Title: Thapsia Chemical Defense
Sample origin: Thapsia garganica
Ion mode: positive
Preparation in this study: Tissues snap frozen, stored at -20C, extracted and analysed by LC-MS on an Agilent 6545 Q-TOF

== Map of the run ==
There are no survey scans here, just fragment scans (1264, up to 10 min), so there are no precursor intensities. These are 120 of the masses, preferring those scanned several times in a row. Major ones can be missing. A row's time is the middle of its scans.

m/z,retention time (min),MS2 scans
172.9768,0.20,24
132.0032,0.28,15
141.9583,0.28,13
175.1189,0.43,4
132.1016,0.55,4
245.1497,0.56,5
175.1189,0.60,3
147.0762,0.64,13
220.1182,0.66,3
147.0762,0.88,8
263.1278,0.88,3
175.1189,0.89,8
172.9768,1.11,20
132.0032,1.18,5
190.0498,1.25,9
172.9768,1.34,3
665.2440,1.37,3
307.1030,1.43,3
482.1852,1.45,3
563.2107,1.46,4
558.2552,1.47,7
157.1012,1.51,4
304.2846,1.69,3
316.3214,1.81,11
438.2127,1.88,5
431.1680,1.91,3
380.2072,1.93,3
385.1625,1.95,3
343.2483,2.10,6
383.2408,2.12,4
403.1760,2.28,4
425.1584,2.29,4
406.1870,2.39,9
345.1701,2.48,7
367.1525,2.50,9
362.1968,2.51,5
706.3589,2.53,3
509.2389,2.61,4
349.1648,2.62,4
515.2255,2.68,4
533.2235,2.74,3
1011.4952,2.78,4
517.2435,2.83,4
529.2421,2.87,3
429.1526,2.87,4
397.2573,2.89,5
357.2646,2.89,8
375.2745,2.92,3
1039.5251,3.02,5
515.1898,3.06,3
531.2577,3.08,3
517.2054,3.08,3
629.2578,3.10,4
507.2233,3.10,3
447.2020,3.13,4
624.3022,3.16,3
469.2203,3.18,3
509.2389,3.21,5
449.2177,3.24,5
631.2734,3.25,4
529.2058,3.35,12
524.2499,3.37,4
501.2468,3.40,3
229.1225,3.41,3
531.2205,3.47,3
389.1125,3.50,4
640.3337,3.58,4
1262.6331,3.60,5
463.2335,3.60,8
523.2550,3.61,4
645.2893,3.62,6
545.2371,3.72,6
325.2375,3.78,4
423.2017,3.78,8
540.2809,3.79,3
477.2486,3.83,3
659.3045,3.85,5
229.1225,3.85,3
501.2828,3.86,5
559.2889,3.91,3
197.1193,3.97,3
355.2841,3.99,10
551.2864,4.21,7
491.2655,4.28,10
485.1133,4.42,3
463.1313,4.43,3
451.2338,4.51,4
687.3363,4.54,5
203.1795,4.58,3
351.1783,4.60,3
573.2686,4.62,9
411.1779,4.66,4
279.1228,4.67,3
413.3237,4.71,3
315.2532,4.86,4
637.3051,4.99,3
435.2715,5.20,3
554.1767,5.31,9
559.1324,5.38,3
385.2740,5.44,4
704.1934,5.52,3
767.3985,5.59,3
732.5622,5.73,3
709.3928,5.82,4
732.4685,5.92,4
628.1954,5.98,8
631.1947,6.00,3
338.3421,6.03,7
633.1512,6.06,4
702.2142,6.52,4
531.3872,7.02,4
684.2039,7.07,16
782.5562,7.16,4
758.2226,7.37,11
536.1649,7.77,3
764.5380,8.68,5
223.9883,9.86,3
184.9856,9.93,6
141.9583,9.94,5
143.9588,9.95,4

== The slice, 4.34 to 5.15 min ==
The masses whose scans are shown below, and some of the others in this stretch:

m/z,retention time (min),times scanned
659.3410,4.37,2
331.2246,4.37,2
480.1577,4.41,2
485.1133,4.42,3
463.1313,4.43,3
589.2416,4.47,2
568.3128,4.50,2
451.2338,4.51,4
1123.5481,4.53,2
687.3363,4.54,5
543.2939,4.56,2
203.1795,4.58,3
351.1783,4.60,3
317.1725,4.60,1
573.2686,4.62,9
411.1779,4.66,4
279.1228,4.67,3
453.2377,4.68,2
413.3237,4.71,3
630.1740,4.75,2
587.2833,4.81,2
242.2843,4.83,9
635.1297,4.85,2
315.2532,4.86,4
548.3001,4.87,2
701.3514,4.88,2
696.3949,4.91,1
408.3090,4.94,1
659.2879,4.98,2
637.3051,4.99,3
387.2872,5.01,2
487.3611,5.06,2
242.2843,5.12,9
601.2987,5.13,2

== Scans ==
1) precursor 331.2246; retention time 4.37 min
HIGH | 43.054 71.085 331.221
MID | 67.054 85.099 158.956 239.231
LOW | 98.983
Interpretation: Likely formula C19H32O3 ([M+Na]+, ion C19H32NaO3+). Another ion of the same compound would help confirm this.
Fragment ions: 43.054: C3H7+; 67.054: C5H7+; 71.085: C5H11+; 331.221: C19H32NaO3+ precursor

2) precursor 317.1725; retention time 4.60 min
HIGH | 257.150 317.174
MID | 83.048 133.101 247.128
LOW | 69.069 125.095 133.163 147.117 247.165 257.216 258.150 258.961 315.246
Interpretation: Likely formula C17H26O4 ([M+Na]+, ion C17H26NaO4+).
Fragment ions: 69.069: C5H9+; 83.048: C5H7O+; 125.095: C8H13O+; 133.101: C10H13+; 147.117: C11H15+; 257.150: C15H22NaO2+ loss of C2H4O2; 317.174: C17H26NaO4+ precursor

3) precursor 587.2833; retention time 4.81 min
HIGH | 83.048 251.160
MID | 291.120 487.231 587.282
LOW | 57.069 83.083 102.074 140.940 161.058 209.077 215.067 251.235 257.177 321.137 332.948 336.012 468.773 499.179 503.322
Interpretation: Likely formula C30H44O10 ([M+Na]+, ion C30H44NaO10+). Class: Benzodioxoles.
Fragment ions: 57.069: C4H9+; 83.048: C5H7O+; 161.058: C8H10NaO2+; 215.067: C11H12NaO3+; 251.160: C13H24NaO3+; 587.282: C30H44NaO10+ precursor

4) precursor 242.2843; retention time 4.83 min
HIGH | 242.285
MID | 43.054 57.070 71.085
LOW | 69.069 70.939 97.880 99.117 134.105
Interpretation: The ion is C16H36N+. Class: Organonitrogen compounds.
Fragment ions: 43.054: C3H7+; 57.070: C4H9+; 69.069: C5H9+; 71.085: C5H11+; 99.117: C7H15+; 242.285: C16H36N+ precursor

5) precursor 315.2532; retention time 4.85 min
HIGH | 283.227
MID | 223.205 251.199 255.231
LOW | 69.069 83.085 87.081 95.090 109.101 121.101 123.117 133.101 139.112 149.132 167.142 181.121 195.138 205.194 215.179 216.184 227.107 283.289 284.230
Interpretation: Likely formula C18H34O4 ([M+H]+, ion C18H35O4+). Class: Fatty Acyls.
Fragment ions: 83.085: C6H11+; 109.101: C8H13+; 149.132: C11H17+; 167.142: C11H19O+; 205.194: C15H25+; 223.205: C15H27O+ loss of C3H8O3; 251.199: C16H27O2+; 255.231: C16H31O2+ loss of C2H4O2; 283.227: C17H31O3+ loss of CH4O
Ranked candidates for C18H34O4 [M+H]+: Dimethyl hexadecanedioate, COC(=O)CCCCCCCCCCCCCCC(=O)OC, p=0.48; not listed, p=0.52

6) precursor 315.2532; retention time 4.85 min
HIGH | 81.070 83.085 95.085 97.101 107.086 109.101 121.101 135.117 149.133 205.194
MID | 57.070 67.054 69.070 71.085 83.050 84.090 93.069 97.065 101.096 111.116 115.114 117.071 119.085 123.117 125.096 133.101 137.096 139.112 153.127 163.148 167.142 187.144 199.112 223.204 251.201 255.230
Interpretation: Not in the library, but it fragments like MG 18:1 offset by -42.0470 = -C3H6. Ion C18H35O4+, neutral C18H34O4. Likely change: C3H6 fewer (shorter chain). Treat the relationship as a lead only.
Fragment ions: 57.070: C4H9+; 67.054: C5H7+; 69.070: C5H9+; 71.085: C5H11+; 81.070: C6H9+; 83.050: C5H7O+; 83.085: C6H11+; 93.069: C7H9+; 95.085: C7H11+; 97.065: C6H9O+; 97.101: C7H13+; 107.086: C8H11+; 109.101: C8H13+; 111.116: C8H15+; 121.101: C9H13+; 123.117: C9H15+; 125.096: C8H13O+; 135.117: C10H15+; 139.112: C9H15O+; 149.133: C11H17+; 153.127: C10H17O+; 163.148: C12H19+; 167.142: C11H19O+; 205.194: C15H25+; 223.204: C15H27O+ loss of C3H8O3

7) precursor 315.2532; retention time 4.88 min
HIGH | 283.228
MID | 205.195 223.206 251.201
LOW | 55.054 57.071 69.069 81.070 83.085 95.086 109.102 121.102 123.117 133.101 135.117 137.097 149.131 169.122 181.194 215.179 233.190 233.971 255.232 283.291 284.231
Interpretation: Likely formula C18H34O4 ([M+H]+, ion C18H35O4+). Class: Fatty Acyls.
Fragment ions: 109.102: C8H13+; 121.102: C9H13+; 123.117: C9H15+; 205.195: C15H25+; 215.179: C16H23+; 223.206: C15H27O+ loss of C3H8O3; 251.201: C16H27O2+; 255.232: C16H31O2+ loss of C2H4O2; 283.228: C17H31O3+ loss of CH4O
Ranked candidates for C18H34O4 [M+H]+: Dimethyl hexadecanedioate, COC(=O)CCCCCCCCCCCCCCC(=O)OC, p=0.48; not listed, p=0.52

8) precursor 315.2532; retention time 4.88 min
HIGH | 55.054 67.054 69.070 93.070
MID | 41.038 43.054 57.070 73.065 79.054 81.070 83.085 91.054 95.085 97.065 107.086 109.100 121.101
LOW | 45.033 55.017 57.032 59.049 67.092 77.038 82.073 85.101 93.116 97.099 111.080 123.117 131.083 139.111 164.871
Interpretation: C18H34O4, [M+H]+: Dibutyl sebacate or an isomer (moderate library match). CCCCOC(=O)CCCCCCCCC(=O)OCCCC.
Fragment ions: 55.017: C3H3O+; 55.054: C4H7+; 57.070: C4H9+; 59.049: C3H7O+; 67.054: C5H7+; 69.070: C5H9+; 73.065: C4H9O+; 77.038: C6H5+; 79.054: C6H7+; 81.070: C6H9+; 83.085: C6H11+; 91.054: C7H7+; 93.070: C7H9+; 95.085: C7H11+; 97.065: C6H9O+; 121.101: C9H13+

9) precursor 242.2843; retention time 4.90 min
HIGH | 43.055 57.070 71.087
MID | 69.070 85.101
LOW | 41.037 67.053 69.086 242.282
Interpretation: The ion is C16H36N+. Class: Organonitrogen compounds.
Fragment ions: 41.037: C3H5+; 43.055: C3H7+; 57.070: C4H9+; 69.070: C5H9+; 85.101: C6H13+; 242.282: C16H36N+ precursor

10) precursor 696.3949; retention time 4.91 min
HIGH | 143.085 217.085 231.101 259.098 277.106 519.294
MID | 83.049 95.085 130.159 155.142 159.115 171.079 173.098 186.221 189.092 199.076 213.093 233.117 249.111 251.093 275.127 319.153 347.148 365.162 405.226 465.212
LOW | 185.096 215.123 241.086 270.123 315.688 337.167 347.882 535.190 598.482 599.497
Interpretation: The ion is C36H58NO12+. Class: Carboxylic acids and derivatives.
Fragment ions: 83.049: C5H7O+; 95.085: C7H11+; 143.085: C11H11+; 155.142: C10H19O+; 171.079: C12H11O+; 185.096: C13H13O+; 186.221: C12H28N+; 199.076: C13H11O2+; 217.085: C13H13O3+; 231.101: C14H15O3+; 233.117: C14H17O3+; 241.086: C15H13O3+; 249.111: C14H17O4+; 251.093: C16H13NO2+•; 259.098: C18H13NO+•; 275.127: C16H19O4+; 277.106: C15H17O5+; 319.153: C18H23O5+; 347.148: C19H23O6+; 365.162: C22H23NO4+•; 405.226: C23H33O6+; 465.212: C24H33O9+; 519.294: C29H43O8+

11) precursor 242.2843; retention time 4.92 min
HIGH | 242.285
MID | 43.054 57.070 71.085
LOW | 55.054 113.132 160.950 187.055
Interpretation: The ion is C16H36N+. Class: Organonitrogen compounds.
Fragment ions: 43.054: C3H7+; 55.054: C4H7+; 57.070: C4H9+; 71.085: C5H11+; 113.132: C8H17+; 242.285: C16H36N+ precursor

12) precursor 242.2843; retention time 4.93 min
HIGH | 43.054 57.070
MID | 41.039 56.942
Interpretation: The ion is C16H36N+. Class: Organonitrogen compounds.
Fragment ions: 41.039: C3H5+; 43.054: C3H7+; 57.070: C4H9+

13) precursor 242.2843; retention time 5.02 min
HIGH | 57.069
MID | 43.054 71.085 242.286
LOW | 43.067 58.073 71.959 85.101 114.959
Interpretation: The ion is C16H36N+. Class: Organonitrogen compounds.
Fragment ions: 43.054: C3H7+; 57.069: C4H9+; 71.085: C5H11+; 85.101: C6H13+; 242.286: C16H36N+ precursor

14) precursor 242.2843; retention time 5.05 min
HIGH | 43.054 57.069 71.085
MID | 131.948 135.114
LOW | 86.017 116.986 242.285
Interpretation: The ion is C16H36N+. Class: Organonitrogen compounds.
Fragment ions: 43.054: C3H7+; 57.069: C4H9+; 71.085: C5H11+; 242.285: C16H36N+ precursor

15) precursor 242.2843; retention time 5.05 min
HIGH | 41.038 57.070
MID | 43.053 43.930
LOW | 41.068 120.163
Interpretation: The ion is C16H36N+.
Fragment ions: 41.038: C3H5+; 43.053: C3H7+; 57.070: C4H9+

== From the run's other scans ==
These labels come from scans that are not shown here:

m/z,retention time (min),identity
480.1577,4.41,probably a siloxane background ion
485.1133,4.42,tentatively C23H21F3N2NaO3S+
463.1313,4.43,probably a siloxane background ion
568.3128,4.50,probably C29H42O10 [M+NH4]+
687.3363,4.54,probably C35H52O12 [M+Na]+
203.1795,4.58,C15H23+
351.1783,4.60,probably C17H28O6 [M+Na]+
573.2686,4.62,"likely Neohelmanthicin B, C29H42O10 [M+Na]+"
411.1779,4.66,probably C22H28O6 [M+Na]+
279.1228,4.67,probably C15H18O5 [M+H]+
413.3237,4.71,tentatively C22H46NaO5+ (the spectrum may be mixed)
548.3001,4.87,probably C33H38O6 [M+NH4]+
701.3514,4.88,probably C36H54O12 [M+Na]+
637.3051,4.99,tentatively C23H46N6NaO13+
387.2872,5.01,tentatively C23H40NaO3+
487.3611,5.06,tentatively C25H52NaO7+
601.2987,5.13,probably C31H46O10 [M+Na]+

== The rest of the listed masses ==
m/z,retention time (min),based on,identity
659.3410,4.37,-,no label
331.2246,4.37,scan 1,probably C19H32O3 [M+Na]+
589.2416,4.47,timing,probably [M+K]+ of the molecule that gives 568.3128 (C29H42O10)
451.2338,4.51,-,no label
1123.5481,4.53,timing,probably [2M+Na]+ of the molecule that gives 573.2686 (likely Neohelmanthicin B)
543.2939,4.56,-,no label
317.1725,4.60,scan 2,probably C17H26O4 [M+Na]+
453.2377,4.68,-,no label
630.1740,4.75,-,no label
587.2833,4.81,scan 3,probably C30H44O10 [M+Na]+
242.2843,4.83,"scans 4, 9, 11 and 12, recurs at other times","C16H36N+ (perhaps background, or a peak's tail)"
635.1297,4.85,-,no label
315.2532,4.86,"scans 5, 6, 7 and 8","tentatively Dibutyl sebacate or an isomer, C18H34O4 [M+H]+, usually a lab contaminant"
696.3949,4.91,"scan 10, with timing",probably [M+NH4]+ of the molecule that gives 701.3514 (C36H54O12)
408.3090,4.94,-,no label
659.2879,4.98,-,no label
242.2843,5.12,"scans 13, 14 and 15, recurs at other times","C16H36N+ (perhaps background, or a peak's tail)"

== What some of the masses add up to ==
- At 4.50 min, 2 masses probably come from one molecule, C29H42O10: 568.3128 [M+NH4]+ and 589.2416 [M+K]+.
- At 4.62 min, 2 masses probably come from one molecule, likely Neohelmanthicin B (C29H42O10): 573.2686 [M+Na]+ and 1123.5481 [2M+Na]+.
- At 4.88 min, 2 masses probably come from one molecule, C36H54O12: 701.3514 [M+Na]+ and 696.3949 [M+NH4]+.